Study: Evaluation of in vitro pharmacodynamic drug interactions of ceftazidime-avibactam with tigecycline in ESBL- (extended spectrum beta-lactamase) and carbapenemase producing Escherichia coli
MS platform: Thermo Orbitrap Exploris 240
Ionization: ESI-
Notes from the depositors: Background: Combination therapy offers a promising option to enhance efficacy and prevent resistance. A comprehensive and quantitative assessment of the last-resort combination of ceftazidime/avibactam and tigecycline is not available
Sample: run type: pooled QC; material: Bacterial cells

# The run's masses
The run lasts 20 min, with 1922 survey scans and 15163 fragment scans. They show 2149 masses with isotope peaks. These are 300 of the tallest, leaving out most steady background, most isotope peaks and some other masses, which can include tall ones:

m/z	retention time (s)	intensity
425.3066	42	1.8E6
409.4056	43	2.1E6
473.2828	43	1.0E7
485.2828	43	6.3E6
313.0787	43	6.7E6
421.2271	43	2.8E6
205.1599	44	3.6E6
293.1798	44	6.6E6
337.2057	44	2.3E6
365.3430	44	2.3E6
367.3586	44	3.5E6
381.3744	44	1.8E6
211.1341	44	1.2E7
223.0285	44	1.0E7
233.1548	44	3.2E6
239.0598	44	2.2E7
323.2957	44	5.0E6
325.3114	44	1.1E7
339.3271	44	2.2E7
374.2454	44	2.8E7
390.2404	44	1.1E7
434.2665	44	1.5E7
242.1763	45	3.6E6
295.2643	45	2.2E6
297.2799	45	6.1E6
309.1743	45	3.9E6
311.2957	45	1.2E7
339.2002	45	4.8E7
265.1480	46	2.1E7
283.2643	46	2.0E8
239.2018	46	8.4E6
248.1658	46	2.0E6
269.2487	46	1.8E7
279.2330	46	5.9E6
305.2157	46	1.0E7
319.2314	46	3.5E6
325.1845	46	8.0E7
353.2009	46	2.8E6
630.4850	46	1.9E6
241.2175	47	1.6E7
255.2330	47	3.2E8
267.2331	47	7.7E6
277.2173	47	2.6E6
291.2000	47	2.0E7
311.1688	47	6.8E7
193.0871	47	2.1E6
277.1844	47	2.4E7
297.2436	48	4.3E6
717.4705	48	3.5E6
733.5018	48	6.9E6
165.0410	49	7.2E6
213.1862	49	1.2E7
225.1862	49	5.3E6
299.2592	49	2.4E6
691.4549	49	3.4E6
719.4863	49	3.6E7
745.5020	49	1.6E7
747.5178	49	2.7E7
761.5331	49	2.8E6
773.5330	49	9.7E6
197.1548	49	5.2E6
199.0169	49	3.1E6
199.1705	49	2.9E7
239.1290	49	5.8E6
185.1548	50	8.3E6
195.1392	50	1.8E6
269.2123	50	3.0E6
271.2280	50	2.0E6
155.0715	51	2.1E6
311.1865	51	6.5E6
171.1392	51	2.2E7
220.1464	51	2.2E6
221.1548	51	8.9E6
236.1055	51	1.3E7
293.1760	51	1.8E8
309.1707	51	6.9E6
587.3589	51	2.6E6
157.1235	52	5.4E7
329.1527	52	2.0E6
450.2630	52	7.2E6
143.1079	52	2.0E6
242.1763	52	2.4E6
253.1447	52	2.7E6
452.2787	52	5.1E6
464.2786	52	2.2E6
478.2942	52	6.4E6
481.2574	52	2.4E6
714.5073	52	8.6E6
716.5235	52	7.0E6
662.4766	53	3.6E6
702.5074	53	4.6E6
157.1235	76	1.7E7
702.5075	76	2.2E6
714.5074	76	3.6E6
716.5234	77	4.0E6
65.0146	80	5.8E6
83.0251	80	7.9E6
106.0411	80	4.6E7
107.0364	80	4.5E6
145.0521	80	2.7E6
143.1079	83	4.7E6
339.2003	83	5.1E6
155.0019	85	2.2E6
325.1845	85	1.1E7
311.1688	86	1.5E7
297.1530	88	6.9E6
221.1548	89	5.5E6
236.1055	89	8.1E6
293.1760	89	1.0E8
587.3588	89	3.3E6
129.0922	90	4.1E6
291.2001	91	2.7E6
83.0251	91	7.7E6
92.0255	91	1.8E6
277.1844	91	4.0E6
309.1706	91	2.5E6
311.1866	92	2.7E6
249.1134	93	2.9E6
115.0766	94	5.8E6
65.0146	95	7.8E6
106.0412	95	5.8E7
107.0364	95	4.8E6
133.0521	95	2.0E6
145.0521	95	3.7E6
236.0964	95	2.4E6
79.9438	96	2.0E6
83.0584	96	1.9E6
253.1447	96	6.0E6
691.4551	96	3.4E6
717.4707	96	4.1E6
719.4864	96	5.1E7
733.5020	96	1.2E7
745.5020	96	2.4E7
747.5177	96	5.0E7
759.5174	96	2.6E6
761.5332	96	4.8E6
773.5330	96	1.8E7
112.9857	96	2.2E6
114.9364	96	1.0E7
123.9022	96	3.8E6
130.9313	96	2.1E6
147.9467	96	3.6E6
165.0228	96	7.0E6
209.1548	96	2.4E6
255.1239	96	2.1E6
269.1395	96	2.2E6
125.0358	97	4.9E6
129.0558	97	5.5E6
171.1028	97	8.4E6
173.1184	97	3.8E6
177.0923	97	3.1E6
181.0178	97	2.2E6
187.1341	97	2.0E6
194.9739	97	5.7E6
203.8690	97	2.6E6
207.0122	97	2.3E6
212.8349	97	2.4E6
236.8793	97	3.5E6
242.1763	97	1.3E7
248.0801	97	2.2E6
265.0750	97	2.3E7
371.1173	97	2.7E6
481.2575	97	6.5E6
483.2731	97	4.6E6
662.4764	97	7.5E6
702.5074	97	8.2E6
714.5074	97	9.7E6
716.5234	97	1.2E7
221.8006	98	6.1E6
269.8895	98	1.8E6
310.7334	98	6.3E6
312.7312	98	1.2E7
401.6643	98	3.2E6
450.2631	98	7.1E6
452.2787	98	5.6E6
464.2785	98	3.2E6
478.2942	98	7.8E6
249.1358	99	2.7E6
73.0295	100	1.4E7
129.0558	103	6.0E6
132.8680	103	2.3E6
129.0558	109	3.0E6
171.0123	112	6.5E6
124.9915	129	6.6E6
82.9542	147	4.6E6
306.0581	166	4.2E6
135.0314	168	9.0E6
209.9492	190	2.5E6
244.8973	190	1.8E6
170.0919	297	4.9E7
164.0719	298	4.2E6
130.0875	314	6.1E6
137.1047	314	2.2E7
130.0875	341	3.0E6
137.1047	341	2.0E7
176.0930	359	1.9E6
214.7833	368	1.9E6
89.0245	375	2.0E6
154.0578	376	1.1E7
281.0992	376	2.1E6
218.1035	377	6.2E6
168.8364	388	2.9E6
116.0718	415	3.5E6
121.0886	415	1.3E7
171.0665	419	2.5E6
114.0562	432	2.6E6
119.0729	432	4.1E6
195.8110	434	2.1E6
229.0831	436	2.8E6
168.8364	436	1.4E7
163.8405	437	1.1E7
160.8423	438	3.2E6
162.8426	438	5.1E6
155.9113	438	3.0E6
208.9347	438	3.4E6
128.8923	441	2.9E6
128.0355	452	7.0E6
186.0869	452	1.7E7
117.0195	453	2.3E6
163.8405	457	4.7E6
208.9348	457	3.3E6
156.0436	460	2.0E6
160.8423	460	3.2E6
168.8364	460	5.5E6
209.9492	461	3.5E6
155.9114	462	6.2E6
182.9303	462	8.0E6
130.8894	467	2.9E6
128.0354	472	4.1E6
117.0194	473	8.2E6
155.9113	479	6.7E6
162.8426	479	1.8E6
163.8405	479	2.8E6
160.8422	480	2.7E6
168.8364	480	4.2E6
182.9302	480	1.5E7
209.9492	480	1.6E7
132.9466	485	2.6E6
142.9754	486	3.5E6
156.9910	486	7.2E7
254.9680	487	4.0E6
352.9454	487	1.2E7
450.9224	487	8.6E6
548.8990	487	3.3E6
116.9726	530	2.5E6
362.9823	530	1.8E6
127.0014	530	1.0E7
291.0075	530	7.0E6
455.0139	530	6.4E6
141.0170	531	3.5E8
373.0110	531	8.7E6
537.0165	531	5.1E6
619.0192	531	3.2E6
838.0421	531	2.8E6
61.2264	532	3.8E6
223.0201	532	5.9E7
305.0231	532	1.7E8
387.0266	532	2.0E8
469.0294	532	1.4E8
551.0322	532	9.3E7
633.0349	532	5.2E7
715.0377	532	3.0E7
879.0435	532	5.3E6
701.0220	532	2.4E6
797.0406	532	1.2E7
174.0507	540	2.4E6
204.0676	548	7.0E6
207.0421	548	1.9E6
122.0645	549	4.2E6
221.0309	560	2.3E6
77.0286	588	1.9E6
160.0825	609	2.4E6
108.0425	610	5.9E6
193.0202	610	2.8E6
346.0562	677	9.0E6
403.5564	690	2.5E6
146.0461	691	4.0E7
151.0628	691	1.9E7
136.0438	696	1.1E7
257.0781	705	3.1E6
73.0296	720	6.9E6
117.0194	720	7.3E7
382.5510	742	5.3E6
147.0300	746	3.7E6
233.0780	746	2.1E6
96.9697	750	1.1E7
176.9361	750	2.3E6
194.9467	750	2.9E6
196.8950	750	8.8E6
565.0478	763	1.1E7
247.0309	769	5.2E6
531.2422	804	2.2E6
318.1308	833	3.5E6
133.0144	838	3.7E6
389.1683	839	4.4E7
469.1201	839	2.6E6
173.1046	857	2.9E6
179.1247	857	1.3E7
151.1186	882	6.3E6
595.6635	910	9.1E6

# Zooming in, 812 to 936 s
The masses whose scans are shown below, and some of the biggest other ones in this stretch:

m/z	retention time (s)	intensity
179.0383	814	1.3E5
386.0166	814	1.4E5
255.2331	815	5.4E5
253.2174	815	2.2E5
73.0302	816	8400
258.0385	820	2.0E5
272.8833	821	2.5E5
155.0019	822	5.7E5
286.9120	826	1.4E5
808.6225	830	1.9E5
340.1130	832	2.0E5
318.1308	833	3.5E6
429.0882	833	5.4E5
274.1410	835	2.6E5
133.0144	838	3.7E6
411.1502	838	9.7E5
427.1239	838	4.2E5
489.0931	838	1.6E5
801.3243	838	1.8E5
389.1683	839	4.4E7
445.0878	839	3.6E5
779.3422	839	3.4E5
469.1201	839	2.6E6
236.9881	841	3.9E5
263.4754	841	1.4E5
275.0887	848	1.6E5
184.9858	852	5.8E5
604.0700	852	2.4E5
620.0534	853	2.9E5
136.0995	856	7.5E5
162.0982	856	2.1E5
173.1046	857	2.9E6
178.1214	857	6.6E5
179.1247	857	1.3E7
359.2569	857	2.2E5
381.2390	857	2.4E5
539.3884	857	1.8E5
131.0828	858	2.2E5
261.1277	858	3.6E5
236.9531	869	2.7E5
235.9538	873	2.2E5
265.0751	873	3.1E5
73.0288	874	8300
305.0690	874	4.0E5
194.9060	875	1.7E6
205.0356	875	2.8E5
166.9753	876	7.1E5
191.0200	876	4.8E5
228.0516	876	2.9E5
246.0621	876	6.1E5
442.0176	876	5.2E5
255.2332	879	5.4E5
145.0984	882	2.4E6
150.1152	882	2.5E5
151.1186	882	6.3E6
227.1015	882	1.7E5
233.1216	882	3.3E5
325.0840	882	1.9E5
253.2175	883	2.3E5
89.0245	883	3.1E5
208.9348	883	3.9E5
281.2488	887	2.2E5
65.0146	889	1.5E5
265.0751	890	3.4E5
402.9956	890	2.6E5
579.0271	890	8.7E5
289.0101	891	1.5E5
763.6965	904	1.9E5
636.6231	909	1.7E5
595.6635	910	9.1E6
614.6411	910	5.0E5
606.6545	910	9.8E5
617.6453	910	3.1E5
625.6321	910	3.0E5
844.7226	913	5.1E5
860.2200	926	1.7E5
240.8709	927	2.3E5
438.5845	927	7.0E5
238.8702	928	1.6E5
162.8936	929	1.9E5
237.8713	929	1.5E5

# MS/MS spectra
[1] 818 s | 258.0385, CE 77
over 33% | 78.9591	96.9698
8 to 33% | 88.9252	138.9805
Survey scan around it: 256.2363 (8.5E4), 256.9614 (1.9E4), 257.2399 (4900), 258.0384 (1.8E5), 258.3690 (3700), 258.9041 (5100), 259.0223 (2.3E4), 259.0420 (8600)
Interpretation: Ion C6H13NO8P-, likely [M-H]- of C6H14NO8P; structure open. (p = 0.99).
Structure candidates for C6H14NO8P [M-H]-, most likely first:
  Glucosamine 6-phosphate, NC1C(O)OC(COP(=O)(O)O)C(O)C1O 0.28
  NC(C=O)C(O)C(O)C(O)COP(=O)(O)O 0.10
  NC1OC(COP(=O)(O)O)C(O)C(O)C1O 0.05
  something else 0.57
Peak formulas, by exact mass:
  78.9591 O3P-
  96.9698 H2O4P-
  138.9805 C2H4O5P-

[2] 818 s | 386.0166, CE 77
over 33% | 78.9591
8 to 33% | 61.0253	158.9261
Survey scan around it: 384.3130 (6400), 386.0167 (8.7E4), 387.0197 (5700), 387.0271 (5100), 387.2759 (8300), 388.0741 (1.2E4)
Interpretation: Tentatively 2'-deoxycytidine 5'-diphosphate, Nc1ccn(C2CC(O)C(COP(=O)(O)OP(=O)(O)O)O2)c(=O)n1 (C9H15N3O10P2, [M-H]-). (p = 0.57).
Structure candidates for C9H15N3O10P2 [M-H]-, most likely first:
  2'-deoxycytidine 5'-diphosphate, Nc1ccn(C2CC(O)C(COP(=O)(O)OP(=O)(O)O)O2)c(=O)n1 0.57
  2'-Deoxycytidine 3',5'-diphosphate, Nc1ccn(C2CC(OP(=O)(O)O)C(COP(=O)(O)O)O2)c(=O)n1 0.07
  O=c1nc(O)ccn1C1CC(O)C(COP(=O)(O)NP(=O)(O)O)O1 0.05
  something else 0.31
Peak formulas, by exact mass:
  78.9591 O3P-

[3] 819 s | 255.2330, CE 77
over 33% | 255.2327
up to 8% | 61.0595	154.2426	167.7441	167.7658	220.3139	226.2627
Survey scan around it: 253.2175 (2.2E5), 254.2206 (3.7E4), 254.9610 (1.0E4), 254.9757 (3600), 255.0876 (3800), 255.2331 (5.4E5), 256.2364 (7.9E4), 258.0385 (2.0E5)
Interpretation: Tentative composition C16H31O2-. A better scan would help confirm this.

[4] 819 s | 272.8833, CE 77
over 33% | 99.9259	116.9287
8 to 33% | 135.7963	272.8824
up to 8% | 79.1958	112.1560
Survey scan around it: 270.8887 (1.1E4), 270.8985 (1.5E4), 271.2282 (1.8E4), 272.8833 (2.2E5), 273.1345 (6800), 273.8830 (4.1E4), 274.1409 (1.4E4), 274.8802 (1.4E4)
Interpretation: Likely inorganic or metal-containing ion. A better scan would help confirm this. (p = 0.78)

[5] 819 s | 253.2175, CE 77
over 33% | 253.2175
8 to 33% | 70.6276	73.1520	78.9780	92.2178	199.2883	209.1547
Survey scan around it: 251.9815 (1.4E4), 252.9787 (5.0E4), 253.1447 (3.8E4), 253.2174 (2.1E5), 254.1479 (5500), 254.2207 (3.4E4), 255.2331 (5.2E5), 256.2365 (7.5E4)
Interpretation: The ion is C16H29O2-. A better scan would help confirm this.

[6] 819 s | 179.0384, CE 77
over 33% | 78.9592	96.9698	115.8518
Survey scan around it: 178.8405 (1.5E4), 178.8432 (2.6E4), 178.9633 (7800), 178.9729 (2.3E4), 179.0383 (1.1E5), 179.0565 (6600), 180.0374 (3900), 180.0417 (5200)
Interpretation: Tentative composition C6H11O4S-. A better scan would help confirm this. Much of the strong signal is not assigned to this ion.

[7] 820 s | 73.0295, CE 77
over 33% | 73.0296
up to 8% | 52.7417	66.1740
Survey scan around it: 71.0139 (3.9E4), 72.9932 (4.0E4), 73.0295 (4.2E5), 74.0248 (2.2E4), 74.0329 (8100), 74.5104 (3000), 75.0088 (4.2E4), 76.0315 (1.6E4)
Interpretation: The ion is C3H5O2-. A better scan would help confirm this.

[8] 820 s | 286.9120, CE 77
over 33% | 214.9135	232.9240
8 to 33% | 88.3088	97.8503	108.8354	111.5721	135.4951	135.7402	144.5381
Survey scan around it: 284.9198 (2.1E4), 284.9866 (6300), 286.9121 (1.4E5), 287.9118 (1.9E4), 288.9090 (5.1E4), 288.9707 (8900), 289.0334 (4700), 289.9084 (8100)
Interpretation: Likely inorganic or metal-containing ion. A better scan would help confirm this. (p = 0.78)

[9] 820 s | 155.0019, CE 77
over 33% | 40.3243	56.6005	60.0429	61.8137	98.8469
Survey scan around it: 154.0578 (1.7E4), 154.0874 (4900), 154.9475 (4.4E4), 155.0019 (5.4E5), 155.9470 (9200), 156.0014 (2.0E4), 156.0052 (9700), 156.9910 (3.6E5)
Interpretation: Tentative composition C3H7O5S-. A better scan would help confirm this. Much of the strong signal is not assigned to this ion.

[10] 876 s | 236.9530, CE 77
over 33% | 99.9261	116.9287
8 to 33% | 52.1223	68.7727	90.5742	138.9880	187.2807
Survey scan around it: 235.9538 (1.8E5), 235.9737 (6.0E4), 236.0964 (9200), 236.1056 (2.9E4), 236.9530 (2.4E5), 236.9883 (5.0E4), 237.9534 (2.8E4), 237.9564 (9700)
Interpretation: Likely inorganic or metal-containing ion. (p = 0.80)

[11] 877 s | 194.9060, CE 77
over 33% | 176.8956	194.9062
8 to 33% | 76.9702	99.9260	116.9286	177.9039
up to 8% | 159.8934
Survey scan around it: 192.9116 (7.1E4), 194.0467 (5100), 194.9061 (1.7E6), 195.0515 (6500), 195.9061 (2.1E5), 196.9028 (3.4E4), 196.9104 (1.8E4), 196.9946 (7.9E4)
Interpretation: Likely inorganic or metal-containing ion. (p = 0.80)

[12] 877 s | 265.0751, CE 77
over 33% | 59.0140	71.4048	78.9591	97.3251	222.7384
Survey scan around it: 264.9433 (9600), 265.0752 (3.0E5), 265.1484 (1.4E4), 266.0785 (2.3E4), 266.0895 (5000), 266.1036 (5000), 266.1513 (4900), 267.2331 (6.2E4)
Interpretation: Tentative composition C10H17O6S-. A better scan would help confirm this. Much of the strong signal is not assigned to this ion.

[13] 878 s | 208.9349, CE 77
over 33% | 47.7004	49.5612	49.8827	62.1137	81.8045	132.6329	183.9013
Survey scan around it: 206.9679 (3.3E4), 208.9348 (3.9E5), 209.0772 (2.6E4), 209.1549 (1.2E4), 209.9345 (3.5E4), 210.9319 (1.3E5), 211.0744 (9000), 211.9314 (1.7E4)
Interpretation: Tentative composition C2H6ClO5S2-. This ion alone may not settle the call. Much of the strong signal is not assigned to this ion.

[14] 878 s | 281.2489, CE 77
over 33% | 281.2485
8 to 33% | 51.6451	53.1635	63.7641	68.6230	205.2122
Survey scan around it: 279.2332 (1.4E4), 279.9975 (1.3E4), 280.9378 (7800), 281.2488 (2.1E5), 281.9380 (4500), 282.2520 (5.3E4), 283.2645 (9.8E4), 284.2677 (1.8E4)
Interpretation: The ion is C18H33O2-. A better scan would help confirm this.

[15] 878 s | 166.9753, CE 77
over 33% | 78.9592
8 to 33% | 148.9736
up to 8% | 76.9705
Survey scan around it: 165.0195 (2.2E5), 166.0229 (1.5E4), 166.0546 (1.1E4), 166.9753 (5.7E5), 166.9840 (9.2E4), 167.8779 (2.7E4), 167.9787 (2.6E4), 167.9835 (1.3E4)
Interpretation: Ion C3H4O6P-, likely [M-H]- of C3H5O6P; structure open. (p = 0.89).
Structure candidates for C3H5O6P [M-H]-, most likely first:
  Phosphoenolpyruvate, C=C(OP(=O)(O)O)C(=O)O 0.21
  phosphono prop-2-eneperoxoate, C=CC(=O)OOP(=O)(O)O 0.05
  phosphono 2-oxopropanoate, CC(=O)C(=O)OP(=O)(O)O 0.05
  something else 0.69
Peak formulas, by exact mass:
  78.9592 O3P- loss of C3H4O3

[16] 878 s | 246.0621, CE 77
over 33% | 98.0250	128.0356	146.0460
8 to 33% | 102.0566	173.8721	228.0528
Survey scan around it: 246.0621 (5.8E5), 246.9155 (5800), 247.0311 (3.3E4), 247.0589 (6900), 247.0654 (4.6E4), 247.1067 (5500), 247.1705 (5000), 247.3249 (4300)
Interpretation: [M-H]- of C9H13NO7, probably N(2)-Succinylglutamate, O=C(O)CCC(=O)NC(CCC(=O)O)C(=O)O. (p = 0.71). Likely class: Carboxylic acids and derivatives.
Structure candidates for C9H13NO7 [M-H]-, most likely first:
  N(2)-Succinylglutamate, O=C(O)CCC(=O)NC(CCC(=O)O)C(=O)O 0.71
  something else 0.29
Peak formulas, by exact mass:
  98.0250 C4H4NO2-
  102.0566 C4H8NO2-
  128.0356 C5H6NO3-
  146.0460 C5H8NO4- (*NC(CCC(=O)O)C(=O)O)

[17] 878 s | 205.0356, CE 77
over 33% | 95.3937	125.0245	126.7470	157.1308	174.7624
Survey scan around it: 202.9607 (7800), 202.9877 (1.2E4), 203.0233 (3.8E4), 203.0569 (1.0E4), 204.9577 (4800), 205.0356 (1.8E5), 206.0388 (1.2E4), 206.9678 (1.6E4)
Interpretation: The ion is C7H9O7-. A better scan would help confirm this. Much of the strong signal is not assigned to this ion.

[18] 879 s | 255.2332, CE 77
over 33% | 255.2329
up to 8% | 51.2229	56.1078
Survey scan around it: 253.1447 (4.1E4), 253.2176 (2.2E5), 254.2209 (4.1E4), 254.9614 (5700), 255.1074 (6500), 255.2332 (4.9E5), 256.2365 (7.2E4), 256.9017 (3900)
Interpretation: The ion is C16H31O2-. A better scan would help confirm this.

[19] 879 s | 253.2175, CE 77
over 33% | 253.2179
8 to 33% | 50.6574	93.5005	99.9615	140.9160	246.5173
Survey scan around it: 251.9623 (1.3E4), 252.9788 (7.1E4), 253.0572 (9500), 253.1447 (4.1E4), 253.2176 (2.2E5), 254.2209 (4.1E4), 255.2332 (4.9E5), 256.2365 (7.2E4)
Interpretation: Tentative composition C16H29O2-. A better scan would help confirm this.

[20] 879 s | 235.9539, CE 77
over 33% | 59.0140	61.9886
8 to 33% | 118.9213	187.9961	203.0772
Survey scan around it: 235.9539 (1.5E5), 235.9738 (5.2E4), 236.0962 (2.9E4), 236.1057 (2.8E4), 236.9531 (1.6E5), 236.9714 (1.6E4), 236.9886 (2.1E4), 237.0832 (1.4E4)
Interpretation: Likely inorganic or metal-containing ion. A better scan would help confirm this. (p = 0.78)

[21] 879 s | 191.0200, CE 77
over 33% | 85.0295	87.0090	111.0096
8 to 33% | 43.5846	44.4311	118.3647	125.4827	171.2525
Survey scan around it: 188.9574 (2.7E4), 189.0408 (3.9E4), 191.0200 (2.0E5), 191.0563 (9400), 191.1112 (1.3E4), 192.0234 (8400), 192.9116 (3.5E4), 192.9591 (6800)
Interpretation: [M-H]- of C6H8O7; probably Citric acid, O=C(O)CC(O)(CC(=O)O)C(=O)O or a near isomer. (p = 0.72).
Structure candidates for C6H8O7 [M-H]-, most likely first:
  Citric acid, O=C(O)CC(O)(CC(=O)O)C(=O)O 0.44
  something else 0.56
Peak formulas, by exact mass:
  85.0295 C4H5O2-
  87.0090 C3H3O3-
  111.0096 C5H3O3- loss of CH4O4

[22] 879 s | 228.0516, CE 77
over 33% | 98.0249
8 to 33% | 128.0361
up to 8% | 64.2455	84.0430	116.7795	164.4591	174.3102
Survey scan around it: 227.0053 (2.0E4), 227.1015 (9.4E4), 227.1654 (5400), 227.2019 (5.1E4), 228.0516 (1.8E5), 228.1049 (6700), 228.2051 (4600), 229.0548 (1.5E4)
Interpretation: Appears at about the same time as scan 16, and together they fit one molecule, C9H13NO7, as [M-H]- there and [M-H-H2O]- here. The ion is then C9H10NO6-.
Structure candidates, most likely first:
  2-(2,5-dioxopyrrolidin-1-yl)pentanedioic acid, O=C(O)CCC(C(=O)O)N1C(=O)CCC1=O as [M-H]- 0.14
  CC(=O)NC1=CC(O)C2OC2C1=O as [M+HCOO]- 0.04
  O=C(O)OC1CCOC1N1C(=O)CCC1=O as [M-H]- 0.04
  something else 0.78
Peak formulas, by exact mass:
  98.0249 C4H4NO2-
  128.0361 C5H6NO3-

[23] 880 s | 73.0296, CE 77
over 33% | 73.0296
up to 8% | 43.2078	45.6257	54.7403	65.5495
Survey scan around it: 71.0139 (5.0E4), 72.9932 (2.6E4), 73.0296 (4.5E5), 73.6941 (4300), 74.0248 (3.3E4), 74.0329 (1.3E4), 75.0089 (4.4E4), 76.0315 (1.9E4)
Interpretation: The ion is C3H5O2-. A better scan would help confirm this.

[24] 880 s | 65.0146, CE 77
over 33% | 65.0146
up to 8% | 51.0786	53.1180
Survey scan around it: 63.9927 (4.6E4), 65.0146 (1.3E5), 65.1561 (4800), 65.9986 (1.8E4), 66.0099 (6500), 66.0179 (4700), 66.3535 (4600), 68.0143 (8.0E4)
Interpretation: Tentative composition C3HN2-. A better scan would help confirm this.

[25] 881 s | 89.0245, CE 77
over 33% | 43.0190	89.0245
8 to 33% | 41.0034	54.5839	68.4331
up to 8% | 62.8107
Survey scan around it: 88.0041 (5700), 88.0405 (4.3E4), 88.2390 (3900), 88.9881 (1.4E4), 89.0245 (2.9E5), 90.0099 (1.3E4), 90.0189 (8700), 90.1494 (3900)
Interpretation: The ion is C3H5O3-. (p = 1.00).
Peak formulas, by exact mass:
  41.0034 C2HO- loss of CH4O2
  43.0190 C2H3O- loss of CH2O2
  89.0245 precursor

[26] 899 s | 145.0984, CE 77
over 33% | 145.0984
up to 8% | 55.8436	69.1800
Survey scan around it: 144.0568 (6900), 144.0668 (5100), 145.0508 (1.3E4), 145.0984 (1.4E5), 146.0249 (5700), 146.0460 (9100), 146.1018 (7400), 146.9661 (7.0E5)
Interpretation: The ion is C6H13N2O2-. A better scan would help confirm this.

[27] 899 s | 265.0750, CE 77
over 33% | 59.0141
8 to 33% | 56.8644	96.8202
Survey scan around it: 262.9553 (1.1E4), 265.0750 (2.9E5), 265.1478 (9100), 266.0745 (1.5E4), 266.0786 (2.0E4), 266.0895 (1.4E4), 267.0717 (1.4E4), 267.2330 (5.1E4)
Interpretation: Tentative composition C10H17O6S-. A better scan would help confirm this. (p = 0.90).
Peak formulas, by exact mass:
  59.0141 C2H3O2-

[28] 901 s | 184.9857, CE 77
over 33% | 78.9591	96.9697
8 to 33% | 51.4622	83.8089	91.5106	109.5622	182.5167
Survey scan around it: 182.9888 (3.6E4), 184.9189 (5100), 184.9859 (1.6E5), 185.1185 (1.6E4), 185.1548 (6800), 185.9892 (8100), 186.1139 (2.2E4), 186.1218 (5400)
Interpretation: Tentatively 3-phosphoglyceric acid, O=C(O)C(O)COP(=O)(O)O (C3H7O7P, [M-H]-). (p = 0.59).
Structure candidates for C3H7O7P [M-H]-, most likely first:
  3-phosphoglyceric acid, O=C(O)C(O)COP(=O)(O)O 0.59
  2-phosphoglyceric acid, O=C(O)C(CO)OP(=O)(O)O 0.22
  phosphono 2,3-dihydroxypropanoate, O=C(OP(=O)(O)O)C(O)CO 0.03
  something else 0.16
Peak formulas, by exact mass:
  78.9591 O3P-
  96.9697 H2O4P- loss of C3H4O3

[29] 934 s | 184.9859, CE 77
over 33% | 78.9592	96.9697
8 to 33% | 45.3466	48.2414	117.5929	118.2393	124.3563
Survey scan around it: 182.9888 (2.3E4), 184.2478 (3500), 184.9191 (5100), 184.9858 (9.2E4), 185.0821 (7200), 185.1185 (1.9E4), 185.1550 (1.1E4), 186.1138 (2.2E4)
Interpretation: Tentatively 3-phosphoglyceric acid, O=C(O)C(O)COP(=O)(O)O (C3H7O7P, [M-H]-). (p = 0.59).
Structure candidates for C3H7O7P [M-H]-, most likely first:
  3-phosphoglyceric acid, O=C(O)C(O)COP(=O)(O)O 0.59
  2-phosphoglyceric acid, O=C(O)C(CO)OP(=O)(O)O 0.22
  phosphono 2,3-dihydroxypropanoate, O=C(OP(=O)(O)O)C(O)CO 0.03
  something else 0.16
Peak formulas, by exact mass:
  78.9592 O3P-
  96.9697 H2O4P- loss of C3H4O3

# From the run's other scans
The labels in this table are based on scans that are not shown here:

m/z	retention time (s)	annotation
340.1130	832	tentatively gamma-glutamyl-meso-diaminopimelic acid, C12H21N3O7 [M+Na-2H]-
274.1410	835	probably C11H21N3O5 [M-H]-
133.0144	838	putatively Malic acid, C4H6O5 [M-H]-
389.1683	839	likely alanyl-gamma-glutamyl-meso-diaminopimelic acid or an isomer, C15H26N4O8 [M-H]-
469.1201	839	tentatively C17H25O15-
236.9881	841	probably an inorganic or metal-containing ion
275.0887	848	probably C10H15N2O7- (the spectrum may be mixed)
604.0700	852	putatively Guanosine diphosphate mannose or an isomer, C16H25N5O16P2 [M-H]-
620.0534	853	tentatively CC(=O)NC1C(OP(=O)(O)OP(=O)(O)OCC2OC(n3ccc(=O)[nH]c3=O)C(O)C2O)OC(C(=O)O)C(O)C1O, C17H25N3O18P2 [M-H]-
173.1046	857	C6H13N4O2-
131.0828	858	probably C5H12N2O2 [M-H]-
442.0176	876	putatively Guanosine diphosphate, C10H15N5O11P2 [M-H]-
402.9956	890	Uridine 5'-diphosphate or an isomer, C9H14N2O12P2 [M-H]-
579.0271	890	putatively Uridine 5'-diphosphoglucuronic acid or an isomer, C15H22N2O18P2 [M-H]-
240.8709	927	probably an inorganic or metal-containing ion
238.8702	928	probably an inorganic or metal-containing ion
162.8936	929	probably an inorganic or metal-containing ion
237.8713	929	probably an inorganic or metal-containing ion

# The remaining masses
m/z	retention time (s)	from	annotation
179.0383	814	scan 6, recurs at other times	tentatively C6H11O4S- (the spectrum may be mixed) (perhaps background, or a peak's tail)
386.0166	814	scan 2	tentatively 2'-deoxycytidine 5'-diphosphate, C9H15N3O10P2 [M-H]-
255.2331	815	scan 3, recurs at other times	tentatively C16H31O2- (perhaps background, or a peak's tail)
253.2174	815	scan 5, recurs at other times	probably C16H29O2- (perhaps background, or a peak's tail)
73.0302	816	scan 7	probably C3H5O2-
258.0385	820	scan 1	probably C6H14NO8P [M-H]-
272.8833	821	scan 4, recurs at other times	probably an inorganic or metal-containing ion (perhaps background, or a peak's tail)
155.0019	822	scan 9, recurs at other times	tentatively C3H7O5S- (the spectrum may be mixed) (perhaps background, or a peak's tail)
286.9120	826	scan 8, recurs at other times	probably an inorganic or metal-containing ion (perhaps background, or a peak's tail)
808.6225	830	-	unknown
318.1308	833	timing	probably [M-H]- of the molecule that gives 340.1130 (tentatively gamma-glutamyl-meso-diaminopimelic acid)
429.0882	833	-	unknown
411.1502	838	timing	probably [M+Na-2H]- of the molecule that gives 389.1683 (C15H26N4O8)
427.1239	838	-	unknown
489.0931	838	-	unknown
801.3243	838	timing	probably [2M+Na-2H]- of the molecule that gives 389.1683 (C15H26N4O8)
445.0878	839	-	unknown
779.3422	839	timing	probably [2M-H]- of the molecule that gives 389.1683 (C15H26N4O8)
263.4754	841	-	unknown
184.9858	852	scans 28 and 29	tentatively 3-phosphoglyceric acid, C3H7O7P [M-H]-
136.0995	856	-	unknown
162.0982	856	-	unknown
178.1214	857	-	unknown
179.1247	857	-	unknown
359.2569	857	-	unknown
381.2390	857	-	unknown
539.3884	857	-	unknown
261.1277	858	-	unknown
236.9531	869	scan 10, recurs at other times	probably an inorganic or metal-containing ion (perhaps background, or a peak's tail)
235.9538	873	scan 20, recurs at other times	probably an inorganic or metal-containing ion (perhaps background, or a peak's tail)
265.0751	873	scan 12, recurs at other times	tentatively C10H17O6S- (the spectrum may be mixed) (perhaps background, or a peak's tail)
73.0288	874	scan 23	probably C3H5O2-
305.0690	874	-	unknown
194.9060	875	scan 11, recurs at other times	probably an inorganic or metal-containing ion (perhaps background, or a peak's tail)
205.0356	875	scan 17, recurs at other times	probably C7H9O7- (the spectrum may be mixed) (perhaps background, or a peak's tail)
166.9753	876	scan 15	probably C3H5O6P [M-H]-
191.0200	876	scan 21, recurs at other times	likely Citric acid or an isomer, C6H8O7 [M-H]- (perhaps background, or a peak's tail)
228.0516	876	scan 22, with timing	probably [M-H-H2O]- of the molecule that gives 246.0621 (likely N(2)-Succinylglutamate)
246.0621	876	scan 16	likely N(2)-Succinylglutamate, C9H13NO7 [M-H]-
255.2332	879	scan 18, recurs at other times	probably C16H31O2- (perhaps background, or a peak's tail)
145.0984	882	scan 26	probably C6H13N2O2-
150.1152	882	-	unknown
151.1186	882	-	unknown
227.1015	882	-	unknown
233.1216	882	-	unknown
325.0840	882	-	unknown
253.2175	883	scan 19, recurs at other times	tentatively C16H29O2- (perhaps background, or a peak's tail)
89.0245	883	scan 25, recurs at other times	C3H5O3- (perhaps background, or a peak's tail)
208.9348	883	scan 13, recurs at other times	tentatively C2H6ClO5S2- (the spectrum may be mixed) (perhaps background, or a peak's tail)
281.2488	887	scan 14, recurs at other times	probably C18H33O2- (perhaps background, or a peak's tail)
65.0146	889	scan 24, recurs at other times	tentatively C3HN2- (perhaps background, or a peak's tail)
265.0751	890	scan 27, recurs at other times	tentatively C10H17O6S- (perhaps background, or a peak's tail)
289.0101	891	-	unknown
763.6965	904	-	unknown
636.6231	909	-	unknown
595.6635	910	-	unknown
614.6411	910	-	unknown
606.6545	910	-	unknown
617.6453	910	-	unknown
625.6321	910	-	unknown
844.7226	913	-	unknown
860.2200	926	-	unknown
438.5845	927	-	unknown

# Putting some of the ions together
- At 832 s, 2 masses probably come from one molecule, tentatively gamma-glutamyl-meso-diaminopimelic acid (C12H21N3O7): 340.1130 [M+Na-2H]- and 318.1308 [M-H]-.
- At 839 s, 4 masses probably come from one molecule, likely alanyl-gamma-glutamyl-meso-diaminopimelic acid or an isomer (C15H26N4O8): 389.1683 [M-H]-, 411.1502 [M+Na-2H]-, 779.3422 [2M-H]- and 801.3243 [2M+Na-2H]-.
- At 876 s, 2 masses probably come from one molecule, likely N(2)-Succinylglutamate (C9H13NO7): 246.0621 [M-H]- and 228.0516 [M-H-H2O]-.